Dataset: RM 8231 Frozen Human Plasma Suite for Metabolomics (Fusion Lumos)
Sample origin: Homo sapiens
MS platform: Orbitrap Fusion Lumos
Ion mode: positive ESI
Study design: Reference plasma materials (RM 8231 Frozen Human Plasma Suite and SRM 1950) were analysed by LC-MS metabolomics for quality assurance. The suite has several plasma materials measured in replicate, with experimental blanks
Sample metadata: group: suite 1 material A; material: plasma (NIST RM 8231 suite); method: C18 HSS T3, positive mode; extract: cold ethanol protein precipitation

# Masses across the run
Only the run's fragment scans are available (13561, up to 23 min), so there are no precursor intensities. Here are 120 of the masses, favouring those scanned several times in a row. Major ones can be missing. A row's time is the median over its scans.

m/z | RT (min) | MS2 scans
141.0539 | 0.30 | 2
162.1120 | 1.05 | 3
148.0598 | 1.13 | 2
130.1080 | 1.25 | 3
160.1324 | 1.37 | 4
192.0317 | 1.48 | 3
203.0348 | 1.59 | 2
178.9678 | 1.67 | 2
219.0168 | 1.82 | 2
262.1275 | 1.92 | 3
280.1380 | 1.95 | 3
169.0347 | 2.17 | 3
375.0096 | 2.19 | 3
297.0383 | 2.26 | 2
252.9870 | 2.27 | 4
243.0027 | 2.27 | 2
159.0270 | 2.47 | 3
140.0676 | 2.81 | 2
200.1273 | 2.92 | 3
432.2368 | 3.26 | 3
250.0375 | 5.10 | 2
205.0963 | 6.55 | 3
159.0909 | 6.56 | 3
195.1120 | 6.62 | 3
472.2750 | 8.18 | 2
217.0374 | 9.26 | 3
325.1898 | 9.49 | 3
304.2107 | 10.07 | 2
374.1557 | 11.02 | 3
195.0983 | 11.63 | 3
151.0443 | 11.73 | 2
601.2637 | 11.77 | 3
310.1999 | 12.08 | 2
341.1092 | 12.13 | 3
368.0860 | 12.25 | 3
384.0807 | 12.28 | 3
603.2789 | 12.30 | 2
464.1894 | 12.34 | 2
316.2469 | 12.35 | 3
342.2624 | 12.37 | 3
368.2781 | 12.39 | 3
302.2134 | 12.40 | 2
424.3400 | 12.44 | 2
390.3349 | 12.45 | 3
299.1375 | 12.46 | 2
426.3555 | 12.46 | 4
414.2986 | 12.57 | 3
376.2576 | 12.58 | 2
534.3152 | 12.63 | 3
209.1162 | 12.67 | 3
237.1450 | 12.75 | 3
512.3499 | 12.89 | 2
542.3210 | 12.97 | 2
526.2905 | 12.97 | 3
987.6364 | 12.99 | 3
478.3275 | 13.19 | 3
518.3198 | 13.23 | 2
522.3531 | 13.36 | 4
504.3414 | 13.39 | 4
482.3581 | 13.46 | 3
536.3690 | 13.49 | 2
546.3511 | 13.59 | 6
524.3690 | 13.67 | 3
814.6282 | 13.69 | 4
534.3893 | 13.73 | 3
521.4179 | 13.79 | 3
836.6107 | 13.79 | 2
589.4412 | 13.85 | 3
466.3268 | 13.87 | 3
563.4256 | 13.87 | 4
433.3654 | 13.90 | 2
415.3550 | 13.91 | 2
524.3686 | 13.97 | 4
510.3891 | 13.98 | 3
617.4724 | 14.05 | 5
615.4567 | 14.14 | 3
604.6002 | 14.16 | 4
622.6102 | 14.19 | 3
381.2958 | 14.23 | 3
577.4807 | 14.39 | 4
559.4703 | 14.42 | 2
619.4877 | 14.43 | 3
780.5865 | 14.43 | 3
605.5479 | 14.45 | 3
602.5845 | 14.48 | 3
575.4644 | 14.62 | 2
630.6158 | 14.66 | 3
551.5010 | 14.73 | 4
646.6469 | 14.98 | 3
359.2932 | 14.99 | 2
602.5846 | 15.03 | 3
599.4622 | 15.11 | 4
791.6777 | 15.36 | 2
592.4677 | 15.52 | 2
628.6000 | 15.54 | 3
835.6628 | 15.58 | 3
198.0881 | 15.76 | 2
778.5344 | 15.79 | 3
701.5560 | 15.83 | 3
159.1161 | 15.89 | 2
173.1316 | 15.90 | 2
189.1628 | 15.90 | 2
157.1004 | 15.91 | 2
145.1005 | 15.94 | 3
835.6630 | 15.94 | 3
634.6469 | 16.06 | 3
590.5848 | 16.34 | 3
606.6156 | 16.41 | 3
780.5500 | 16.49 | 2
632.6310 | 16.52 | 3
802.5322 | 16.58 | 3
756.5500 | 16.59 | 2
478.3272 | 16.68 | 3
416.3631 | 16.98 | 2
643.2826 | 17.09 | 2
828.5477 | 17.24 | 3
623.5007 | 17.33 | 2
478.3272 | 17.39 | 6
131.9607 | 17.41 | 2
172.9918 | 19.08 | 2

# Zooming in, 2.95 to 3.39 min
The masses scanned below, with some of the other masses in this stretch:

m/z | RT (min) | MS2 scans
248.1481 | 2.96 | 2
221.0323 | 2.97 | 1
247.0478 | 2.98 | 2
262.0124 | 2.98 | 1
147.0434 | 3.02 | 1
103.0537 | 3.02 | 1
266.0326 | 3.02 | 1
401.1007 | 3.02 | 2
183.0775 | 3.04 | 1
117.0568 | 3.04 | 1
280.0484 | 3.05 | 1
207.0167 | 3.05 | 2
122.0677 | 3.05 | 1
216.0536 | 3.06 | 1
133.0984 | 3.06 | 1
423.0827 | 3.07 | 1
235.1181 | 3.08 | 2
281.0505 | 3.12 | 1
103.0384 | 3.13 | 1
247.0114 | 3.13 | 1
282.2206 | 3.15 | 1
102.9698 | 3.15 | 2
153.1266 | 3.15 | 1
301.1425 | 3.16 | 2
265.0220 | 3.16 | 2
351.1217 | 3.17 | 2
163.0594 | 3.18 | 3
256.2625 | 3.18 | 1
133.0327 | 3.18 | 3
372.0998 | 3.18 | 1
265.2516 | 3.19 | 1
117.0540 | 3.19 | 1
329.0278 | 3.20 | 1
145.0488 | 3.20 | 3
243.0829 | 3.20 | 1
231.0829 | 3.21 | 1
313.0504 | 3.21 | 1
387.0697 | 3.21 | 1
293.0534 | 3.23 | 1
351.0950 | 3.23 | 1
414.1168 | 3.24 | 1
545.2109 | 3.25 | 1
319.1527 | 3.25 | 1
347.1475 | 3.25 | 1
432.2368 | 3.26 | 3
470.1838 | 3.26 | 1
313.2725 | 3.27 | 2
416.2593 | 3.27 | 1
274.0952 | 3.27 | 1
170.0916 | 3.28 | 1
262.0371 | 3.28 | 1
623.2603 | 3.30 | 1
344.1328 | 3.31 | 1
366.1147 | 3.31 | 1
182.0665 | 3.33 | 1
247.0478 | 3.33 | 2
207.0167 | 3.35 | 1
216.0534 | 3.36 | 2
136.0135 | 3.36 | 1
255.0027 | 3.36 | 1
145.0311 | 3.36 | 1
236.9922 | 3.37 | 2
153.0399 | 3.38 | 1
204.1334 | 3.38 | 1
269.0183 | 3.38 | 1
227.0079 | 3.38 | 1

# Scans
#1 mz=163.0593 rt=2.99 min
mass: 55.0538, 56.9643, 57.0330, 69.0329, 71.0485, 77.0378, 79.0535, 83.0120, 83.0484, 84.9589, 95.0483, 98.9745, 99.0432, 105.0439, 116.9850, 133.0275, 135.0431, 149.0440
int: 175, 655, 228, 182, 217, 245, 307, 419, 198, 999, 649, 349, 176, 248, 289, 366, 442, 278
Tentative composition C6H11O5+.

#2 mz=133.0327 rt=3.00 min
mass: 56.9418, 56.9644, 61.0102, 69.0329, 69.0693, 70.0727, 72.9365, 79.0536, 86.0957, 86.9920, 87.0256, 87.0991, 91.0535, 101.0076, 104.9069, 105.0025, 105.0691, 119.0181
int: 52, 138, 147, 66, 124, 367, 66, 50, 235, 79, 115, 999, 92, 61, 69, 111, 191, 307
By mass alone: 69.0693 C5H9+, 69.0329 C4H5O+. Formula: undetermined. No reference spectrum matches.

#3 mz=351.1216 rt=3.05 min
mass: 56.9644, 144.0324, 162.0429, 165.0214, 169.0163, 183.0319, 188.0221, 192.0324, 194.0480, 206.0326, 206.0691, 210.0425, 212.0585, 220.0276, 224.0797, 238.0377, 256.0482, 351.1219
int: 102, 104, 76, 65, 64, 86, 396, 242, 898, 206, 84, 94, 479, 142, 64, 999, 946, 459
Reads as metal adduct ion.

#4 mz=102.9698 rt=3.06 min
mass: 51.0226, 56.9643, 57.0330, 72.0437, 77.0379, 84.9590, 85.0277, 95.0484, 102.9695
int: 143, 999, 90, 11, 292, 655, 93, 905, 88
Losses from the precursor: H2O to 84.9590, CH2O2 to 56.9643. Formula: undetermined. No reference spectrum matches.

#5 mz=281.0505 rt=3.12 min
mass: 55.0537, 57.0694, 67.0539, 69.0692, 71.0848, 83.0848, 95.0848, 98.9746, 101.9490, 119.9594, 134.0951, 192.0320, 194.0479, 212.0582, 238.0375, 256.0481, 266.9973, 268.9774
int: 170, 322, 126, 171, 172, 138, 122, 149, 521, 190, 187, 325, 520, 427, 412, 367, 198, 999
Reads as metal adduct ion.

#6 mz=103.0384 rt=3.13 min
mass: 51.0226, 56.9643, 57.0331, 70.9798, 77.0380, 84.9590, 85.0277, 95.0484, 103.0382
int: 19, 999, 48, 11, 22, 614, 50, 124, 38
Tentative composition C4H7O3+. The call may need more than this one scan. Much of the strong signal is not assigned to this ion.

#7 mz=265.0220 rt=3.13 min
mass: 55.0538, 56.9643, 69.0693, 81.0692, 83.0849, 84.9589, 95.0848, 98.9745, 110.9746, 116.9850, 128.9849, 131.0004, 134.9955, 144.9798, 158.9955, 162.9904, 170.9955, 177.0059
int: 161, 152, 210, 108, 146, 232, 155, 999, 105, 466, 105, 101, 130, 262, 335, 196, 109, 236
Losses from the precursor: C6H12O6 to 84.9589. By mass alone: 55.0538 C4H7+. Formula: undetermined. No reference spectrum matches.

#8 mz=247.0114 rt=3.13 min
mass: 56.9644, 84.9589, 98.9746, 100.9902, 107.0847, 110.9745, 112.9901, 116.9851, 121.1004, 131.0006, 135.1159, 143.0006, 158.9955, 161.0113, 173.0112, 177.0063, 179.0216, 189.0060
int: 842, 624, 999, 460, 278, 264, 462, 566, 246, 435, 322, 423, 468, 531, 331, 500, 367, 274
Likely calcium adduct ion: CaC7H11O7+.

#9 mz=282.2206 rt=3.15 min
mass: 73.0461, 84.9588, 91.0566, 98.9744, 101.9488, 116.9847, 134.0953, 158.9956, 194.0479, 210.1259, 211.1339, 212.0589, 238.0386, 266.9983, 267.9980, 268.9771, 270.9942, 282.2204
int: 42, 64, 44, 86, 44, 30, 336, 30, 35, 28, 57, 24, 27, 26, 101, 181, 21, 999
Tentative composition C20H28N+.

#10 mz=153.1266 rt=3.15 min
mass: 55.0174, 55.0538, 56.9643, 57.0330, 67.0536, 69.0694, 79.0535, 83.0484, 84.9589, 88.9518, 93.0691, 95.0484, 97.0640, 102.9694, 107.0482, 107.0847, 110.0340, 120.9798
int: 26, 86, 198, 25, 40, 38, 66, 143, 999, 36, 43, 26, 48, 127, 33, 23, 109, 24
Likely formula C10H16O ([M+H]+, ion C10H17O+). Much of the strong signal is not assigned to this ion.

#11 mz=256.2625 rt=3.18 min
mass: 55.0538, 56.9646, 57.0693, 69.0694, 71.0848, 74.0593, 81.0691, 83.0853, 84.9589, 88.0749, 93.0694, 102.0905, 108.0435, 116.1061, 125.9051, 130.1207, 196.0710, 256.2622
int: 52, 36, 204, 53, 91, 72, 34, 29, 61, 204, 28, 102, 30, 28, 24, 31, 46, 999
Likely Palmitamide, CCCCCCCCCCCCCCCC(N)=O or a close isomer (C16H33NO, [M+H]+). Class: Fatty Acyls.
Peak assignments:
55.0538 = C4H7+
57.0693 = C4H9+
69.0694 = C5H9+
71.0848 = C5H11+
74.0593 = C3H8NO+
81.0691 = C6H9+
83.0853 = C6H11+
88.0749 = C4H10NO+
93.0694 = C7H9+
102.0905 = C5H12NO+
116.1061 = C6H14NO+
130.1207 = C7H16NO+
256.2622 = C16H34NO+ precursor

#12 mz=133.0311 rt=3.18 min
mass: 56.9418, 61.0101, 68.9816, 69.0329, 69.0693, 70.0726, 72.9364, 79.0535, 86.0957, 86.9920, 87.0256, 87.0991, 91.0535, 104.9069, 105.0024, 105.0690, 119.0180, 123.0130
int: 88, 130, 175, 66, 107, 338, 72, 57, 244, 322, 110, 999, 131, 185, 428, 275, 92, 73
Losses from the precursor: CH2O2 to 87.0256. By mass alone: 69.0693 C5H9+, 69.0329 C4H5O+. Formula: undetermined. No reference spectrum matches.

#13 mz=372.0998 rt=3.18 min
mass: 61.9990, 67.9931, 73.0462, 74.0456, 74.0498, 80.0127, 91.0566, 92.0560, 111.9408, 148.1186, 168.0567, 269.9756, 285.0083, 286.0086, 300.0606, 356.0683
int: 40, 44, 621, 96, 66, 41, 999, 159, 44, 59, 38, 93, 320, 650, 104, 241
Reads as siloxane background ion. A better scan would help confirm this.

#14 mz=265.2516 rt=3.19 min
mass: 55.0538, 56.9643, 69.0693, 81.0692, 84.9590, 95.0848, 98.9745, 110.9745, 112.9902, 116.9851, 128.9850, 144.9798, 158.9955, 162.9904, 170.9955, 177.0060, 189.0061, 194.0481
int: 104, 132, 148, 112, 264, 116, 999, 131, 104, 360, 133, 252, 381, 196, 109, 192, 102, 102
The ion is C18H33O+. Much of the strong signal is not assigned to this ion.

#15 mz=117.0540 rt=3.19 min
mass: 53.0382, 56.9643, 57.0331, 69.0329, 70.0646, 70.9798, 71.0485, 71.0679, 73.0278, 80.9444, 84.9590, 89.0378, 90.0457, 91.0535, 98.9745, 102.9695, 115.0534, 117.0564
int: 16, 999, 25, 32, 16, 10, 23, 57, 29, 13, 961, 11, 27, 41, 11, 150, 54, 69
Tentative composition C5H9O3+. The call may need more than this one scan. Much of the strong signal is not assigned to this ion.

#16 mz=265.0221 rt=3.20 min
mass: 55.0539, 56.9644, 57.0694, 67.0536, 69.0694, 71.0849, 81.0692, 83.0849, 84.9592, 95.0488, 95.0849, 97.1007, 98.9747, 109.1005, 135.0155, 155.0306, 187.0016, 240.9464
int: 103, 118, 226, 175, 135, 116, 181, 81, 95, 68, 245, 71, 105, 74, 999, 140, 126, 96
By mass alone: 57.0694 C4H9+, 55.0539 C4H7+. Formula: undetermined. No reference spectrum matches.

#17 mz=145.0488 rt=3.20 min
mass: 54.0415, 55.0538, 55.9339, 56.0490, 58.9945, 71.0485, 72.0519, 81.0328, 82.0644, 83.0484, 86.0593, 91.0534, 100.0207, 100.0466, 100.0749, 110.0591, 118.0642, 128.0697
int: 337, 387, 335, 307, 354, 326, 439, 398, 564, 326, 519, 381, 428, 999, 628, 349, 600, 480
Losses from the precursor: CH2O2 + H2O to 81.0328, C2H2O3 to 71.0485. By mass alone: 110.0591 C6H8NO+, 91.0534 C7H7+, 83.0484 C5H7O+, 82.0644 C5H8N+, 81.0328 C5H5O+, 71.0485 C4H7O+, 55.0538 C4H7+. Often a marker: 91.0534 (benzyl or tropylium); isomers are possible. Formula: undetermined. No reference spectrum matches.

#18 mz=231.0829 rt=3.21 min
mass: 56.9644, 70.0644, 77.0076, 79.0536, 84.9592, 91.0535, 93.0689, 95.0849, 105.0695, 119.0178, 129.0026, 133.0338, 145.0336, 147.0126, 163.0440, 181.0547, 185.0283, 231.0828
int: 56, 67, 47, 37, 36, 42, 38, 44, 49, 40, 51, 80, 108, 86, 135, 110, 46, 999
By mass alone: 105.0695 C8H9+, 93.0689 C7H9+, 91.0535 C7H7+, 79.0536 C6H7+, 70.0644 C4H8N+. Often a marker: 91.0535 (benzyl or tropylium), 70.0644 (proline immonium); isomers are possible. Formula: undetermined. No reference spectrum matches.

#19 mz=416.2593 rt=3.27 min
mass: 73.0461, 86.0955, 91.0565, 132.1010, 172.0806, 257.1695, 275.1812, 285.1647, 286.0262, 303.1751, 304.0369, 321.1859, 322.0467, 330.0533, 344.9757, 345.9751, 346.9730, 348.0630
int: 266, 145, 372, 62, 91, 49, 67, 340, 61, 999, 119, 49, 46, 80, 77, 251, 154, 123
Likely formula C17H33N7O5 ([M+H]+, ion C17H34N7O5+). A better scan would help confirm this.
Peak assignments:
86.0955 = C5H12N+
132.1010 = C6H14NO2+
172.0806 = C5H10N5O2+
257.1695 = C10H21N6O2+
275.1812 = C10H23N6O3+
285.1647 = C11H21N6O3+
303.1751 = C11H23N6O4+
321.1859 = C11H25N6O5+

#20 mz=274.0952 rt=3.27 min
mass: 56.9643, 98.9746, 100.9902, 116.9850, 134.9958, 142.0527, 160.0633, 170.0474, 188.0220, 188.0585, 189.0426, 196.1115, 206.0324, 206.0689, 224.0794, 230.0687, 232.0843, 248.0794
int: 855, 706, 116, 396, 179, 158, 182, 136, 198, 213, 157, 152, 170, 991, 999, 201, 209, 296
Likely calcium adduct ion: CaC10H20NO5+.

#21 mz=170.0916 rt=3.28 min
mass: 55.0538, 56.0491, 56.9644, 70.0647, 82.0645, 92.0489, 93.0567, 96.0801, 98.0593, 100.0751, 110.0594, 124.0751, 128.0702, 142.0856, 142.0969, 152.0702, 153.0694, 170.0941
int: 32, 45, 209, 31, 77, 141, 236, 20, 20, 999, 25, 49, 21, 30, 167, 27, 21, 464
Likely formula C7H11N3O2 ([M+H]+, ion C7H12N3O2+).
Peak assignments:
56.0491 = C3H6N+
82.0645 = C5H8N+
92.0489 = C6H6N+
93.0567 = C6H7N+•
100.0751 = C5H10NO+
142.0969 = C6H12N3O+

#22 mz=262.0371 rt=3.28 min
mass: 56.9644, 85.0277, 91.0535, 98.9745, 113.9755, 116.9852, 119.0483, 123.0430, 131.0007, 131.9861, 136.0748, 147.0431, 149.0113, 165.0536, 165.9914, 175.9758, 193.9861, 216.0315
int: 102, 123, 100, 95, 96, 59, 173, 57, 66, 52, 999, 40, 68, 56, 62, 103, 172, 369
Likely tyrosine O-sulfate, NC(Cc1ccc(OS(=O)(=O)O)cc1)C(=O)O (C9H11NO6S, [M+H]+).
Peak assignments:
85.0277 = C4H5O2+
91.0535 = C7H7+ benzyl/tropylium
98.9745 = H3O4S+
119.0483 = C8H7O+
123.0430 = C7H7O2+
136.0748 = C8H10NO+ tyrosine immonium
165.0536 = C9H9O3+
175.9758 = C5H4O5S+•
216.0315 = C8H10NO4S+
Ranked candidates for C9H11NO6S [M+H]+:
tyrosine O-sulfate, NC(Cc1ccc(OS(=O)(=O)O)cc1)C(=O)O, p=71%
other, p=29%

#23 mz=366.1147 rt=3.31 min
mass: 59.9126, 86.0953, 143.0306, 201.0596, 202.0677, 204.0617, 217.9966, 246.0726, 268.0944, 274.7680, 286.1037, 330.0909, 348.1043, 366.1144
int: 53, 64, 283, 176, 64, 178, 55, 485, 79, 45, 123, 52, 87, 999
Likely N-Fructosyl tyrosine, O=C(O)C(Cc1ccc(O)cc1)NCC1(O)OC(CO)C(O)C1O or a close isomer (C15H21NO8, [M+Na]+). Another ion of the same compound would help confirm this.
Peak assignments:
86.0953 = C5H12N+
143.0306 = C4H8NaO4+
201.0596 = C5H13O8+
202.0677 = C6H13NNaO5+
204.0617 = C9H11NNaO3+
246.0726 = C11H13NNaO4+
286.1037 = C14H17NNaO4+
366.1144 = C15H21NNaO8+ precursor

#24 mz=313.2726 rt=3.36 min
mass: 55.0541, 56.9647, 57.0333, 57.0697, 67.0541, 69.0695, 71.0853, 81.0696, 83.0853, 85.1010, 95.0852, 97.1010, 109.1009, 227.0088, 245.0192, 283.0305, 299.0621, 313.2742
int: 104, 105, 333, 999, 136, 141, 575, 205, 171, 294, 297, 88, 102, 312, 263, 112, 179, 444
Probably MG 16:0, C19H38O4, as [M+H-H2O]+.
Peak assignments:
55.0541 = C4H7+
57.0333 = C3H5O+
57.0697 = C4H9+
67.0541 = C5H7+
69.0695 = C5H9+
71.0853 = C5H11+
81.0696 = C6H9+
83.0853 = C6H11+
85.1010 = C6H13+
95.0852 = C7H11+
97.1010 = C7H13+
109.1009 = C8H13+
313.2742 = C19H37O3+ precursor

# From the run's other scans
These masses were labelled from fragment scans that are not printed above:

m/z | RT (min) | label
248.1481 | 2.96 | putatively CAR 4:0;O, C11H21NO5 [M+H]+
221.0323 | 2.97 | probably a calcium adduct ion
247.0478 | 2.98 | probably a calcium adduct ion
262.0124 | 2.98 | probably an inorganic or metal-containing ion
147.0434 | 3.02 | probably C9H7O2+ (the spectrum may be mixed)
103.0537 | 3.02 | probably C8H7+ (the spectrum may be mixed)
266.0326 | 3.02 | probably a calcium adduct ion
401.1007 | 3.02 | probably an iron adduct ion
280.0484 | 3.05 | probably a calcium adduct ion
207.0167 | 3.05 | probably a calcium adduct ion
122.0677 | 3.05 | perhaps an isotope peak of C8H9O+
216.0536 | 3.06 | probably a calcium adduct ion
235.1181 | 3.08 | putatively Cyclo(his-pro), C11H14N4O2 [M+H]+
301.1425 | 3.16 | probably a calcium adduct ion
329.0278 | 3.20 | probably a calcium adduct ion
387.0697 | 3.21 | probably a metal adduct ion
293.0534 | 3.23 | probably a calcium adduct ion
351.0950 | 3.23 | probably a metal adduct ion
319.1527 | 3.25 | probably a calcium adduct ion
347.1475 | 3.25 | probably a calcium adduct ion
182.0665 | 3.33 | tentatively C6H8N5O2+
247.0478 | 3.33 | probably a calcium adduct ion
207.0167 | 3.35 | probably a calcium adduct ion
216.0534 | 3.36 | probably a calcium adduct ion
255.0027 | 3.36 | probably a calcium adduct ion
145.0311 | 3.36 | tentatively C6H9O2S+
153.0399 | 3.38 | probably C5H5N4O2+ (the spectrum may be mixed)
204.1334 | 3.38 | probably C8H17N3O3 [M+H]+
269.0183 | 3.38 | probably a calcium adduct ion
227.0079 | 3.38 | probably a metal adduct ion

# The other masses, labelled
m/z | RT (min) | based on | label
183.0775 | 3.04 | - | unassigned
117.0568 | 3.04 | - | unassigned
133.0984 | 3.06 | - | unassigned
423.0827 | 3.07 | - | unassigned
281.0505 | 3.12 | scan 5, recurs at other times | probably a metal adduct ion (perhaps background, or a peak's tail)
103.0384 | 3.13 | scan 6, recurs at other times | tentatively C4H7O3+ (the spectrum may be mixed) (perhaps background, or a peak's tail)
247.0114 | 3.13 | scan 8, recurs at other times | probably a calcium adduct ion (perhaps background, or a peak's tail)
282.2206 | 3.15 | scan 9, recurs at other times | tentatively C20H28N+ (perhaps background, or a peak's tail)
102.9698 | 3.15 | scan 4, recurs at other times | unassigned (perhaps background, or a peak's tail)
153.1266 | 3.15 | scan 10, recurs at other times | probably C10H16O [M+H]+ (the spectrum may be mixed) (perhaps background, or a peak's tail)
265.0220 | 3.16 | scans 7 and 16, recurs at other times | unassigned (perhaps background, or a peak's tail)
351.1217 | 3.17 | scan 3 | probably a metal adduct ion
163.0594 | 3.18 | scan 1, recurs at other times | tentatively C6H11O5+ (perhaps background, or a peak's tail)
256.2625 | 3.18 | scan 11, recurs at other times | likely Palmitamide or an isomer, C16H33NO [M+H]+, usually a lab contaminant (perhaps background, or a peak's tail)
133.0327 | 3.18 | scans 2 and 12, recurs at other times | unassigned (perhaps background, or a peak's tail)
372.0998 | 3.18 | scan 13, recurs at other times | probably a siloxane background ion (perhaps background, or a peak's tail)
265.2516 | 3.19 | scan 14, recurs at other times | probably C18H33O+ (the spectrum may be mixed) (perhaps background, or a peak's tail)
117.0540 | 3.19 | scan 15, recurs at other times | tentatively C5H9O3+ (the spectrum may be mixed) (perhaps background, or a peak's tail)
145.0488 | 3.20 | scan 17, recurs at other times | unassigned (perhaps background, or a peak's tail)
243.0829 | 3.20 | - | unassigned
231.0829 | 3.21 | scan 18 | unassigned
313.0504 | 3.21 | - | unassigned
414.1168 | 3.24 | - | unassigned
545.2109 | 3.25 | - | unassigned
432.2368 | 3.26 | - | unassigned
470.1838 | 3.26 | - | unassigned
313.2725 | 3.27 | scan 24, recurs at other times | likely MG 16:0, C19H38O4 [M+H-H2O]+ (perhaps background, or a peak's tail)
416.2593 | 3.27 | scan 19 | probably C17H33N7O5 [M+H]+
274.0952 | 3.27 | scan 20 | probably a calcium adduct ion
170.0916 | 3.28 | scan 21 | probably C7H11N3O2 [M+H]+
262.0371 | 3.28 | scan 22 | likely tyrosine O-sulfate, C9H11NO6S [M+H]+
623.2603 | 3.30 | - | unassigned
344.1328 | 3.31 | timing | probably [M+H]+ of the molecule that gives 366.1147 (likely N-Fructosyl tyrosine or an isomer)
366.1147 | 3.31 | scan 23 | likely N-Fructosyl tyrosine or an isomer, C15H21NO8 [M+Na]+
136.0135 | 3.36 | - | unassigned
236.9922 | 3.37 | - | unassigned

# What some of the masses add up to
- At 3.31 min, 2 masses probably come from one molecule, likely N-Fructosyl tyrosine or an isomer (C15H21NO8): 366.1147 [M+Na]+ and 344.1328 [M+H]+.